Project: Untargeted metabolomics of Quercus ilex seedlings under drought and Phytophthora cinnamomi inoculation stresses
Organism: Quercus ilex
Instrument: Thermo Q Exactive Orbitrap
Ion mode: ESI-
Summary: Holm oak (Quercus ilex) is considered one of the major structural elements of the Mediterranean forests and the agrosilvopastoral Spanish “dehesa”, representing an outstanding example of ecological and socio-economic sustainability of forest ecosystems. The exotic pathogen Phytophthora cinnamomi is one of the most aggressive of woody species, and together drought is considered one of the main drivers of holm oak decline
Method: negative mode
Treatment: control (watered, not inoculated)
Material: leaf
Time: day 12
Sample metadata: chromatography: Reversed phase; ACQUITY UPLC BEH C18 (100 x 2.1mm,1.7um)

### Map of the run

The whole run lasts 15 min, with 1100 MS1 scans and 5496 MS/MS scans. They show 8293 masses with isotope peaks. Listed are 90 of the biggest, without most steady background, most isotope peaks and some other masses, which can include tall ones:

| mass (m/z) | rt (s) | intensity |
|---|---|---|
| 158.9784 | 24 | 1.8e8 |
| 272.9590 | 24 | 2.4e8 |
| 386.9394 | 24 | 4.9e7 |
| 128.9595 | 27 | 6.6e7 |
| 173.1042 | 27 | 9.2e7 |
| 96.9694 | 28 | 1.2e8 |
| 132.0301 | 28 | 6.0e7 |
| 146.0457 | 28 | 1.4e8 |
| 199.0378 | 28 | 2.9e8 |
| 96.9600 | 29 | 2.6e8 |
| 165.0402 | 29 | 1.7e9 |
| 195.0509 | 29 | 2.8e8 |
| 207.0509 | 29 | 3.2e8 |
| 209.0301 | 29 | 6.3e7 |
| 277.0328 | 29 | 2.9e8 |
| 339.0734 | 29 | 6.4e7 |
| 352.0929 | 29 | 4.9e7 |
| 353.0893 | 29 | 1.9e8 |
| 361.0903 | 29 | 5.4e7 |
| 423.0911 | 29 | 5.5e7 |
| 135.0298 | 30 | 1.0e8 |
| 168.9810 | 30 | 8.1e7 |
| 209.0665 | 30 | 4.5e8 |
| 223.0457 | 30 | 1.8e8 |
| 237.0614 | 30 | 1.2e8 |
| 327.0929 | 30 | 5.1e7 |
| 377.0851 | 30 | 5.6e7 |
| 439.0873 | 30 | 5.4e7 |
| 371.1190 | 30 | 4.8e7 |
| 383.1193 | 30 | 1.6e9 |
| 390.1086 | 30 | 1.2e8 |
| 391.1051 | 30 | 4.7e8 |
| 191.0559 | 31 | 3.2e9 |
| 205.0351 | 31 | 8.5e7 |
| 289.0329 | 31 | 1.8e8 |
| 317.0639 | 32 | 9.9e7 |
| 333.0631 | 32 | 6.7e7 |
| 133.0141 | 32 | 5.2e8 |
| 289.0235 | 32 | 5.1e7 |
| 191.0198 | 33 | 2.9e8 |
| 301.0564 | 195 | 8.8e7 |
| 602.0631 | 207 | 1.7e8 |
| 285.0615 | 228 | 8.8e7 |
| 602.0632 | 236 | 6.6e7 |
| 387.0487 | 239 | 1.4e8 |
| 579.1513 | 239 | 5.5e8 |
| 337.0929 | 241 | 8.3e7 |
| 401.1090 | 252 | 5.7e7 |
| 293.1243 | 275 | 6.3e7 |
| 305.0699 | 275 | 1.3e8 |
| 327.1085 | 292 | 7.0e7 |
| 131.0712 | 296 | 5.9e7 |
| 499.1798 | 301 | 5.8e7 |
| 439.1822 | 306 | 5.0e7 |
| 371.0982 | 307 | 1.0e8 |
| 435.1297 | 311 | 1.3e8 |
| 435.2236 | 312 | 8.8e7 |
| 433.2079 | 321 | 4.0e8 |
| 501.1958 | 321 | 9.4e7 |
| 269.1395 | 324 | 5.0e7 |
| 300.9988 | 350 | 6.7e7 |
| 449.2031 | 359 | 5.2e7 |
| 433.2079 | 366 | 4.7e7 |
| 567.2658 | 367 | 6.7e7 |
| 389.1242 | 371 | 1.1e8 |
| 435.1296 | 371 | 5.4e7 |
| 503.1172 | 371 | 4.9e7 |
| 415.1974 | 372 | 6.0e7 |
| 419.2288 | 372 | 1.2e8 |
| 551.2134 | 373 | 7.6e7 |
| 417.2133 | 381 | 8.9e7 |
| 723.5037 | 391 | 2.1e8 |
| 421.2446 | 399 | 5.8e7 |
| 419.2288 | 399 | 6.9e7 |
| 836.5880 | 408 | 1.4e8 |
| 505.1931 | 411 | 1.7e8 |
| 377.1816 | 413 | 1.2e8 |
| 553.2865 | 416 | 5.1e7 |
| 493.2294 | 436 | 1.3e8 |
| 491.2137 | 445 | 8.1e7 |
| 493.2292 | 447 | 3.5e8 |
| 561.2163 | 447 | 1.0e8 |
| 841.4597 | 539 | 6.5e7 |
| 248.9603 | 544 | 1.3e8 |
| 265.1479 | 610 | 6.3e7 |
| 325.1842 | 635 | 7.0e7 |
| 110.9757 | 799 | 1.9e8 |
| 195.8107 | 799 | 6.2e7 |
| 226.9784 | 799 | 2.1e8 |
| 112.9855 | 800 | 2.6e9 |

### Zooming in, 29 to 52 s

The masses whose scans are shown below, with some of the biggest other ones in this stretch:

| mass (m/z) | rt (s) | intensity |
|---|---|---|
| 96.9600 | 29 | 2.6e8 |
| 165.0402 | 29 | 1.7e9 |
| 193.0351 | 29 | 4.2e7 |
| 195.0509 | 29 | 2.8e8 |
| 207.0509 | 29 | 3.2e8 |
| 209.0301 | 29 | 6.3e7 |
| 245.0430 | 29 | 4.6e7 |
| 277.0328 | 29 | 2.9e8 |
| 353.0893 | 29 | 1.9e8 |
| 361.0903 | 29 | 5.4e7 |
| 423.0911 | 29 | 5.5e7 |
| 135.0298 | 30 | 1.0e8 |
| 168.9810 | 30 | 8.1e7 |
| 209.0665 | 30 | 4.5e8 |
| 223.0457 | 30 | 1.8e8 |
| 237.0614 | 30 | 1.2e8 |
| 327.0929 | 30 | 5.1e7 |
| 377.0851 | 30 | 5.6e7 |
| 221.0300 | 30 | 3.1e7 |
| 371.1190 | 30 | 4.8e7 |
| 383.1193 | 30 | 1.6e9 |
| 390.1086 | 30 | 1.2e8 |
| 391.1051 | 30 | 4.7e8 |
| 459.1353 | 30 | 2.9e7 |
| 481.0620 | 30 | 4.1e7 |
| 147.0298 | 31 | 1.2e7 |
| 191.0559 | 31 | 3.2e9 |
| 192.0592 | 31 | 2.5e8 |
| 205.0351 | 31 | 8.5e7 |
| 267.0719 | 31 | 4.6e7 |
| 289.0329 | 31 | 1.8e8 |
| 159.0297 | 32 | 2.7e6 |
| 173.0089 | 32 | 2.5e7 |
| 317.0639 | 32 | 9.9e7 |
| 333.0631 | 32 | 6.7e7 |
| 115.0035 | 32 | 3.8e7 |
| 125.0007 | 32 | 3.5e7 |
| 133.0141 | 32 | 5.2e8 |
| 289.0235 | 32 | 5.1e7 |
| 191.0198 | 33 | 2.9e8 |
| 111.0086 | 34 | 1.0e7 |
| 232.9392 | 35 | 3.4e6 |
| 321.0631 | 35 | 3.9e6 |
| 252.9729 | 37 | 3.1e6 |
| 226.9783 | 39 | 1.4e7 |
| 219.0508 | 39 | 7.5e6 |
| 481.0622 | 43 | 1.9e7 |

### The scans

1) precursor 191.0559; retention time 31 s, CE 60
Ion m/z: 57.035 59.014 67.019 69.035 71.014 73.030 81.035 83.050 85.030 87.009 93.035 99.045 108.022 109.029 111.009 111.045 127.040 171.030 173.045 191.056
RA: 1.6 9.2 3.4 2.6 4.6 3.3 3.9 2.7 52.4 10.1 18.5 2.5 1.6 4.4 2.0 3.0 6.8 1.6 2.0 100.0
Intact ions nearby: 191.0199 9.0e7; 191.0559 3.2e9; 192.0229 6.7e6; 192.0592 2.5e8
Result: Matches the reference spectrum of Quinic acid. Formula C7H12O6, ion [M-H]-, structure O=C(O)C1(O)CC(O)C(O)C(O)C1. Stereochemistry is not determined.
Fragment ions:
  m/z 191.056 C7H11O6- precursor
  m/z 173.045 C7H9O5-
  m/z 127.040 C6H7O3-
  m/z 111.045 C6H7O2-
  m/z 109.029 C6H5O2-
  m/z 99.045 C5H7O2-
  m/z 93.035 C6H5O-
  m/z 87.009 C3H3O3-
  m/z 85.030 C4H5O2-
  m/z 83.050 C5H7O-
  m/z 81.035 C5H5O-
  m/z 73.030 C3H5O2-
  m/z 71.014 C3H3O2-
  m/z 69.035 C4H5O-
  m/z 67.019 C4H3O-
  m/z 59.014 C2H3O2- acetate or sugar cross-ring ion
  m/z 57.035 C3H5O-

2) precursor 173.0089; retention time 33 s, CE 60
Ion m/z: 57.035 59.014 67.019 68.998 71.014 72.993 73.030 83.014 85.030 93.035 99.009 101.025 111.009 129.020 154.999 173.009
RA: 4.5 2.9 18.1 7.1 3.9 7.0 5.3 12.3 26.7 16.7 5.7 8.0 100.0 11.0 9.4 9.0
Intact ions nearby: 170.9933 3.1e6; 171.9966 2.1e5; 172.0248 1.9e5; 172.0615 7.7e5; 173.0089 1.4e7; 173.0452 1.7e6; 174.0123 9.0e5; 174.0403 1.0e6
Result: Tentatively Dehydroascorbic acid, O=C1OC(C(O)CO)C(=O)C1=O or a related isomer (C6H6O6, [M-H]-). (p = 0.56).
Possible structures for C6H6O6 [M-H]- (probability):
  Dehydroascorbic acid, O=C1OC(C(O)CO)C(=O)C1=O (40%)
  2-hydroxy-2-(hydroxymethyl)-1,3-dioxepine-4,7-dione, O=C1C=CC(=O)OC(O)(CO)O1 (5%)
  not listed (55%)
Fragment ions:
  m/z 173.009 C6H5O6- precursor
  m/z 129.020 C5H5O4-
  m/z 111.009 C5H3O3-
  m/z 101.025 C4H5O3-
  m/z 99.009 C4H3O3-
  m/z 85.030 C4H5O2-
  m/z 83.014 C4H3O2-
  m/z 73.030 C3H5O2-
  m/z 72.993 C2HO3-
  m/z 68.998 C3HO2-
  m/z 67.019 C4H3O-
  m/z 57.035 C3H5O-

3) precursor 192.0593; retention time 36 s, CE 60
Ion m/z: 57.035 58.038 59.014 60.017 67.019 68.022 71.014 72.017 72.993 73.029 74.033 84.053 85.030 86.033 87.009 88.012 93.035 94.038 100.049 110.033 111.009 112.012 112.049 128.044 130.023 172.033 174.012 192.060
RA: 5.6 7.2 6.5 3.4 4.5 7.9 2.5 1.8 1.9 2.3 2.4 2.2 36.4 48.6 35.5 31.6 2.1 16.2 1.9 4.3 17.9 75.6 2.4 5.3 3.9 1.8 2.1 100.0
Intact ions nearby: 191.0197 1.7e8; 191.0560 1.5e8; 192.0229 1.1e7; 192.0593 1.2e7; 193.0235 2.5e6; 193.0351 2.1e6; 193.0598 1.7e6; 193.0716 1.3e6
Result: Composition C7H11O6-; not identified further. What was isolated is the M+1 isotope of that ion.

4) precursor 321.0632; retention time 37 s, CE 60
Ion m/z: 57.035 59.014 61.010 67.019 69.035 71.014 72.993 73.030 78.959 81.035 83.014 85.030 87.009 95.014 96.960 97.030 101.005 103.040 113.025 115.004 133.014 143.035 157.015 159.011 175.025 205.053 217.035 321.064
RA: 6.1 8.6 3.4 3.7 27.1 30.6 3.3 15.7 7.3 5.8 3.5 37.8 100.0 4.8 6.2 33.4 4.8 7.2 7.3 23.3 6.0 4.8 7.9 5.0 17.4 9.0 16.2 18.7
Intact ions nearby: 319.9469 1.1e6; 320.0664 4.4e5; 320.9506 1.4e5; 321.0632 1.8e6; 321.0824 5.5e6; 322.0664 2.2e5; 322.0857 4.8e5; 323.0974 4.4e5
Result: Small ions: 115.004 C4H3O4-, 113.025 C5H5O3-, 103.040 C4H7O3-, 97.030 C5H5O2-, 87.009 C3H3O3-, 85.030 C4H5O2-, 81.035 C5H5O-, 73.030 C3H5O2-, 71.014 C3H3O2-, 69.035 C4H5O-, 59.014 C2H3O2-, 57.035 C3H5O-. The spectrum may be mixed.

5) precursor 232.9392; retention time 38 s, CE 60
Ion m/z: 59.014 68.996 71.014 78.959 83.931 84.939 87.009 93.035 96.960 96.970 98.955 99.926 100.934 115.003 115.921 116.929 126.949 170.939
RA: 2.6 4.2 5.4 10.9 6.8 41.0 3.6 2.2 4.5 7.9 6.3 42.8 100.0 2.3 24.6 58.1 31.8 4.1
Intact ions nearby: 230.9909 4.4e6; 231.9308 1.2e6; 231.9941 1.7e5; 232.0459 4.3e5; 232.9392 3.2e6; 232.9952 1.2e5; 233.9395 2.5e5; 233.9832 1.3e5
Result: Likely inorganic or metal-containing ion. (p = 0.80)

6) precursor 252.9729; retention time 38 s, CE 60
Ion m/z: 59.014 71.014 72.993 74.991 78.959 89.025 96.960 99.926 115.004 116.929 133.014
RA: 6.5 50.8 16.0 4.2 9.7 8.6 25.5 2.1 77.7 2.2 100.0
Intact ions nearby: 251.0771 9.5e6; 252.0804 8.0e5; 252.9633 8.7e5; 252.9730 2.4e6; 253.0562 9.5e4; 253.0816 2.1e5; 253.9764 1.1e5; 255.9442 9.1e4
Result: Likely formula C4H9O9P ([M+Na-2H]-, ion C4H7NaO9P-). This ion alone may not settle the call. (p = 0.80).
Fragment ions:
  m/z 133.014 C4H5O5-
  m/z 115.004 C4H3O4-
  m/z 89.025 C3H5O3-
  m/z 78.959 O3P-
  m/z 72.993 C2HO3-
  m/z 71.014 C3H3O2-
  m/z 59.014 C2H3O2-

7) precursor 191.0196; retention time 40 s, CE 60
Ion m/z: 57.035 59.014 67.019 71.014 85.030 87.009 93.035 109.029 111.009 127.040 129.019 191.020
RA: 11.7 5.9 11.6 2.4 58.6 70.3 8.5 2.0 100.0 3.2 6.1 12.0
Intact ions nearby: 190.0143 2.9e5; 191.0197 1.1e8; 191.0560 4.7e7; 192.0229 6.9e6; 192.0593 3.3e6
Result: C6H8O7, seen as [M-H]-. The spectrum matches Citric acid, C(O)(CC(=O)O)(CC(=O)O)C(=O)O (MSI level 2).
Fragment ions:
  m/z 191.020 C6H7O7- precursor
  m/z 129.019 C5H5O4-
  m/z 111.009 C5H3O3-
  m/z 87.009 C3H3O3-
  m/z 85.030 C4H5O2-
  m/z 67.019 C4H3O-
  m/z 59.014 C2H3O2- acetate or sugar cross-ring ion
  m/z 57.035 C3H5O-

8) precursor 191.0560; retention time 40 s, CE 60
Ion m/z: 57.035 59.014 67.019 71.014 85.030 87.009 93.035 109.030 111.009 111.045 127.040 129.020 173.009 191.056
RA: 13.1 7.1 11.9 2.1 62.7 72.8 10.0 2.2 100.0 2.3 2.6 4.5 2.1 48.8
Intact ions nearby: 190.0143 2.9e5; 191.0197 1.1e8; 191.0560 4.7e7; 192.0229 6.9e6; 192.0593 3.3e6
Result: Composition C7H11O6-; not identified further. May be an in-source fragment. (p = 1.00).
Fragment ions:
  m/z 191.056 C7H11O6- precursor
  m/z 129.020 C5H5O4-
  m/z 111.009 C5H3O3-
  m/z 93.035 C6H5O-
  m/z 87.009 C3H3O3-
  m/z 85.030 C4H5O2-
  m/z 67.019 C4H3O-
  m/z 59.014 C2H3O2-
  m/z 57.035 C3H5O-

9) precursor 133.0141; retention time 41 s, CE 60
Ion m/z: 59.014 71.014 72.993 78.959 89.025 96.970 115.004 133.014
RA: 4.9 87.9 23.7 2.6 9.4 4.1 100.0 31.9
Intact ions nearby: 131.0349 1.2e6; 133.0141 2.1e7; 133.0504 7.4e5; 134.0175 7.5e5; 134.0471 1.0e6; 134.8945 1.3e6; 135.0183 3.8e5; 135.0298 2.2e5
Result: Composition C4H5O5-; not identified further. (p = 1.00).
Fragment ions:
  m/z 133.014 C4H5O5- precursor
  m/z 115.004 C4H3O4-
  m/z 89.025 C3H5O3-
  m/z 72.993 C2HO3-
  m/z 71.014 C3H3O2-
  m/z 59.014 C2H3O2-

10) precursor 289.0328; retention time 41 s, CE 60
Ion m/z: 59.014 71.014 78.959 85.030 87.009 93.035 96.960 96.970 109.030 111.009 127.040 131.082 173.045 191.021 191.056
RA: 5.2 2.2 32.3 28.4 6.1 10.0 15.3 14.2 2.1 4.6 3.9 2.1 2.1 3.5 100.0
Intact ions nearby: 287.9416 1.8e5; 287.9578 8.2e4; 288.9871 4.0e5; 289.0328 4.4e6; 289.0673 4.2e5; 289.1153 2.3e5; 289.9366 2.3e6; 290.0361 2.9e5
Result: Likely formula C7H15O10P ([M-H]-, ion C7H14O10P-). (p = 0.86).
Possible structures for C7H15O10P [M-H]- (probability):
  O=C(O)C(O)CC(O)C(O)C(O)COP(=O)(O)O (in silico) (7%)
  CC(O)(C(=O)O)C(O)C(O)C(O)COP(=O)(O)O (in silico) (5%)
  not listed (88%)
Fragment ions:
  m/z 191.056 C7H11O6-
  m/z 111.009 C5H3O3-
  m/z 96.970 H2O4P-
  m/z 93.035 C6H5O-
  m/z 87.009 C3H3O3-
  m/z 85.030 C4H5O2-
  m/z 78.959 O3P-
  m/z 59.014 C2H3O2-

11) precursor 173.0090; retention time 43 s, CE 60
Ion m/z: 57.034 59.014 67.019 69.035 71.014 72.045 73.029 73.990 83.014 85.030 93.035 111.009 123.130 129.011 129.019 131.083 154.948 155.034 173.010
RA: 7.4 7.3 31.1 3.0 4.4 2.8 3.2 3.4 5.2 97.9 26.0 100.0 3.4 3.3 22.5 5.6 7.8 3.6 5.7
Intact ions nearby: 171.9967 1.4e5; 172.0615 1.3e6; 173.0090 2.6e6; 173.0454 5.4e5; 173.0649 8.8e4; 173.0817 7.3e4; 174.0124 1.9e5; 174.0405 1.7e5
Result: Comes out with scan 7, and together they fit one molecule, C6H8O7, as [M-H]- there and [M-H-H2O]- here. That would make the ion C6H5O6-.
Fragment ions:
  m/z 173.010 C6H5O6- precursor
  m/z 129.019 C5H5O4-
  m/z 111.009 C5H3O3-
  m/z 85.030 C4H5O2-
  m/z 83.014 C4H3O2-
  m/z 71.014 C3H3O2-
  m/z 67.019 C4H3O-
  m/z 59.014 C2H3O2-
  m/z 57.034 C3H5O-

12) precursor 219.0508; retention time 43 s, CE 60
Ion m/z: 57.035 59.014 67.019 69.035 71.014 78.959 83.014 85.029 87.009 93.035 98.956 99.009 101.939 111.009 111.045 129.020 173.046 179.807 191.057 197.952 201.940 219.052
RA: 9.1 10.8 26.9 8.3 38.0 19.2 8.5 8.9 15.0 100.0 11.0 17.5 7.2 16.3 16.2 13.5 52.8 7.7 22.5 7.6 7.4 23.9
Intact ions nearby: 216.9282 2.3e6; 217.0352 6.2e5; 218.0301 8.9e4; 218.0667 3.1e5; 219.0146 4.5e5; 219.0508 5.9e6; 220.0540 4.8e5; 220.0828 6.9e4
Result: Composition C8H11O7-; not identified further. (p = 1.00).
Fragment ions:
  m/z 219.052 C8H11O7- precursor
  m/z 191.057 C7H11O6-
  m/z 173.046 C7H9O5-
  m/z 129.020 C5H5O4-
  m/z 111.045 C6H7O2-
  m/z 111.009 C5H3O3-
  m/z 99.009 C4H3O3-
  m/z 93.035 C6H5O-
  m/z 87.009 C3H3O3-
  m/z 85.029 C4H5O2-
  m/z 83.014 C4H3O2-
  m/z 71.014 C3H3O2-
  m/z 69.035 C4H5O-
  m/z 67.019 C4H3O-
  m/z 59.014 C2H3O2-
  m/z 57.035 C3H5O-

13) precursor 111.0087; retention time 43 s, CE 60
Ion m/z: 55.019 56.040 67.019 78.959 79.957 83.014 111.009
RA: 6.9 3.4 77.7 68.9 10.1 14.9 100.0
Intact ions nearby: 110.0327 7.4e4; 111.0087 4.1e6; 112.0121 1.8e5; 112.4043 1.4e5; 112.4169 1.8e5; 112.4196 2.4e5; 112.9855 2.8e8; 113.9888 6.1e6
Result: Likely formula C5H4O3 ([M-H]-, ion C5H3O3-). (p = 0.99).
Possible structures for C5H4O3 [M-H]- (probability):
  O=C1C=CC(=CO)O1 (in silico) (14%)
  3-hydroxy-2H-pyran-2-one, O=c1occcc1O (8%)
  Citraconic anhydride, CC1=CC(=O)OC1=O (5%)
  not listed (73%)
Fragment ions:
  m/z 111.009 C5H3O3- precursor
  m/z 83.014 C4H3O2-
  m/z 67.019 C4H3O-
  m/z 55.019 C3H3O-

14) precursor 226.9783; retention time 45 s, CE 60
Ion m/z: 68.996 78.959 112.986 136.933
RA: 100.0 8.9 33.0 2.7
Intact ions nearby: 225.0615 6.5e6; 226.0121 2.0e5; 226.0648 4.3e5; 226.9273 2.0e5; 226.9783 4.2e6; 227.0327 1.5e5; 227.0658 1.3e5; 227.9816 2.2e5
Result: Composition C4HF6O4-; not identified further. (p = 0.98).
Fragment ions:
  m/z 112.986 C2F3O2-
  m/z 68.996 CF3-

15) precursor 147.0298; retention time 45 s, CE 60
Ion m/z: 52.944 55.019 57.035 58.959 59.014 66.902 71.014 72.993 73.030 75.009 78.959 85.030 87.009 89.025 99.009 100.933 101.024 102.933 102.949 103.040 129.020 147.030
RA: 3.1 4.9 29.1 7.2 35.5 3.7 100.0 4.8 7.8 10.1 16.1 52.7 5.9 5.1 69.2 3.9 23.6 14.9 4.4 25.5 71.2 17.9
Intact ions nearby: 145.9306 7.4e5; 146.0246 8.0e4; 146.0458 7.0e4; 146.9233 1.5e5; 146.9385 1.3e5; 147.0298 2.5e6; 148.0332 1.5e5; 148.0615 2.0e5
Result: Composition C5H7O5-; not identified further. (p = 1.00).
Fragment ions:
  m/z 147.030 C5H7O5- precursor
  m/z 129.020 C5H5O4-
  m/z 103.040 C4H7O3-
  m/z 101.024 C4H5O3-
  m/z 99.009 C4H3O3-
  m/z 89.025 C3H5O3-
  m/z 87.009 C3H3O3-
  m/z 85.030 C4H5O2-
  m/z 75.009 C2H3O3-
  m/z 73.030 C3H5O2-
  m/z 72.993 C2HO3-
  m/z 71.014 C3H3O2-
  m/z 59.014 C2H3O2-
  m/z 57.035 C3H5O-
  m/z 55.019 C3H3O-

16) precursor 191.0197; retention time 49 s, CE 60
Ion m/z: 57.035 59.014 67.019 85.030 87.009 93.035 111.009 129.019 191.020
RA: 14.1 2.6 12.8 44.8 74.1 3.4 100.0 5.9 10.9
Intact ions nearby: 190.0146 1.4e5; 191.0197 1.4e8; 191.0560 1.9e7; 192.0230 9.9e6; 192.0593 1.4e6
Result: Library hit: Citric acid; C6H8O7; [M-H]-; O=C(O)CC(O)(CC(=O)O)C(=O)O.
Fragment ions:
  m/z 191.020 C6H7O7- precursor
  m/z 129.019 C5H5O4-
  m/z 111.009 C5H3O3-
  m/z 87.009 C3H3O3-
  m/z 85.030 C4H5O2-
  m/z 67.019 C4H3O-
  m/z 59.014 C2H3O2- acetate or sugar cross-ring ion
  m/z 57.035 C3H5O-

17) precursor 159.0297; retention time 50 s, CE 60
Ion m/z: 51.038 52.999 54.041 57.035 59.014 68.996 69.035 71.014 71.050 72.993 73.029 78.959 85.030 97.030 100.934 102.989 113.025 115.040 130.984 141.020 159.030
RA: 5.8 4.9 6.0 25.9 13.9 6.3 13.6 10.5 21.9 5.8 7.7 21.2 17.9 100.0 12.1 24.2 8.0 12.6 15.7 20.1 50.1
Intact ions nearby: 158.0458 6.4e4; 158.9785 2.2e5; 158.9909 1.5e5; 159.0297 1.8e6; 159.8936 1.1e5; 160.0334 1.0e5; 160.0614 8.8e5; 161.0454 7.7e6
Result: Composition C6H7O5-; not identified further. (p = 1.00).
Fragment ions:
  m/z 159.030 C6H7O5- precursor
  m/z 141.020 C6H5O4-
  m/z 115.040 C5H7O3-
  m/z 113.025 C5H5O3-
  m/z 97.030 C5H5O2-
  m/z 85.030 C4H5O2-
  m/z 73.029 C3H5O2-
  m/z 72.993 C2HO3-
  m/z 71.050 C4H7O-
  m/z 71.014 C3H3O2-
  m/z 69.035 C4H5O-
  m/z 59.014 C2H3O2-
  m/z 57.035 C3H5O-

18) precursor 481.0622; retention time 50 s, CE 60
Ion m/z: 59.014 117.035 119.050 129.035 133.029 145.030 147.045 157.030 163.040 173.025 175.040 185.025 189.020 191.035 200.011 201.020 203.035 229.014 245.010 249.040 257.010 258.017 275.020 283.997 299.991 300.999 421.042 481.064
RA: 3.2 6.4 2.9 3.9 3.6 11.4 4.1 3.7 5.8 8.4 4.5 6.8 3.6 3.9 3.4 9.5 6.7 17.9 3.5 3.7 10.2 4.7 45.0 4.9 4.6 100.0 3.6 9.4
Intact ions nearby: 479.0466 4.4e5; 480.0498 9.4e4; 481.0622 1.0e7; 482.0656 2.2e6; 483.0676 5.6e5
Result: Likely formula C20H18O14 ([M-H]-, ion C20H17O14-). (p = 1.00).
Fragment ions:
  m/z 481.064 C20H17O14- precursor
  m/z 275.020 C13H7O7-
  m/z 203.035 C11H7O4-
  m/z 175.040 C10H7O3-
  m/z 163.040 C9H7O3-
  m/z 147.045 C9H7O2-
  m/z 145.030 C9H5O2-
  m/z 117.035 C8H5O-

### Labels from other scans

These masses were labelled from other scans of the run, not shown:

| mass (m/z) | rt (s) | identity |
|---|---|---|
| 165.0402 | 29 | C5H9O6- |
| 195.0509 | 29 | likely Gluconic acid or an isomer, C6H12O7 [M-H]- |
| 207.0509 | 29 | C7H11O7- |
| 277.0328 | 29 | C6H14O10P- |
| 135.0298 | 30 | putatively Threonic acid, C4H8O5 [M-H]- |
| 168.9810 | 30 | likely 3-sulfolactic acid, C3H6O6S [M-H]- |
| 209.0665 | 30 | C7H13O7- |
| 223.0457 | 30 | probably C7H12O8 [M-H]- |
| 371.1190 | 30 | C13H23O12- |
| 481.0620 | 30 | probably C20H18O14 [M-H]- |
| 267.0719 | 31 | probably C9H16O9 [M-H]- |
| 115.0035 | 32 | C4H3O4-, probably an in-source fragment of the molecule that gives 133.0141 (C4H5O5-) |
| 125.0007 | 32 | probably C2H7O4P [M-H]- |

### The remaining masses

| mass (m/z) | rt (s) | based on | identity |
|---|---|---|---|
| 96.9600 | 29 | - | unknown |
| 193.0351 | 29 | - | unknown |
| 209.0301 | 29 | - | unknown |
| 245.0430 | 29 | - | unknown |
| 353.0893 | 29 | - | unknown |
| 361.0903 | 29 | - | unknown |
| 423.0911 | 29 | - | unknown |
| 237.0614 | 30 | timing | probably [M+HCOO]- of the molecule that gives 191.0559 (putatively Quinic acid) |
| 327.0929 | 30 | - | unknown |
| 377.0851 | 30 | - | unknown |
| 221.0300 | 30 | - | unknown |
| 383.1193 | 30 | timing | probably [2M-H]- of the molecule that gives 191.0559 (putatively Quinic acid) |
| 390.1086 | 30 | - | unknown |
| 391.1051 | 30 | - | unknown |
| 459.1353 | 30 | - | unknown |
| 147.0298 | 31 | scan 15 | C5H7O5- |
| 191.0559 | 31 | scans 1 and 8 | putatively Quinic acid, C7H12O6 [M-H]- |
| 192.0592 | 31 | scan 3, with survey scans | probably an isotope peak of 191.0559 |
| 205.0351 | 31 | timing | probably [M-H-H2O]- of the molecule that gives 223.0457 (C7H12O8) |
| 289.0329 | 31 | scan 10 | probably C7H15O10P [M-H]- |
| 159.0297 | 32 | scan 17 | C6H7O5- |
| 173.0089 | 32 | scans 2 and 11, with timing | tentatively Dehydroascorbic acid or an isomer, C6H6O6 [M-H]-, though it may just be [M-H-H2O]- of the molecule that gives 191.0198 (putatively Citric acid) |
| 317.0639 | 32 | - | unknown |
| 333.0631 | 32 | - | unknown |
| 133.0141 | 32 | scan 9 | C4H5O5- |
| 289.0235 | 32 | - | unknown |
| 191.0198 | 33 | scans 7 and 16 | putatively Citric acid, C6H8O7 [M-H]- |
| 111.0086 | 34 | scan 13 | probably C5H4O3 [M-H]- |
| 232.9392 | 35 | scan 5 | probably an inorganic or metal-containing ion |
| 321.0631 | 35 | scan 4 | unknown |
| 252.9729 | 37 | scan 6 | probably C4H9O9P [M+Na-2H]- |
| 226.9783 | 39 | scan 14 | C4HF6O4- |
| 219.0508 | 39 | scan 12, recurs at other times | C8H11O7- (perhaps background, or a peak's tail) |
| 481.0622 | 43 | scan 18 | probably C20H18O14 [M-H]- |

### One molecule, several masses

- At 30 s, 2 masses probably come from one molecule, C7H12O8: 223.0457 [M-H]- and 205.0351 [M-H-H2O]-.
- At 31 s, 3 masses probably come from one molecule, putatively Quinic acid (C7H12O6): 191.0559 [M-H]-, 237.0614 [M+HCOO]- and 383.1193 [2M-H]-.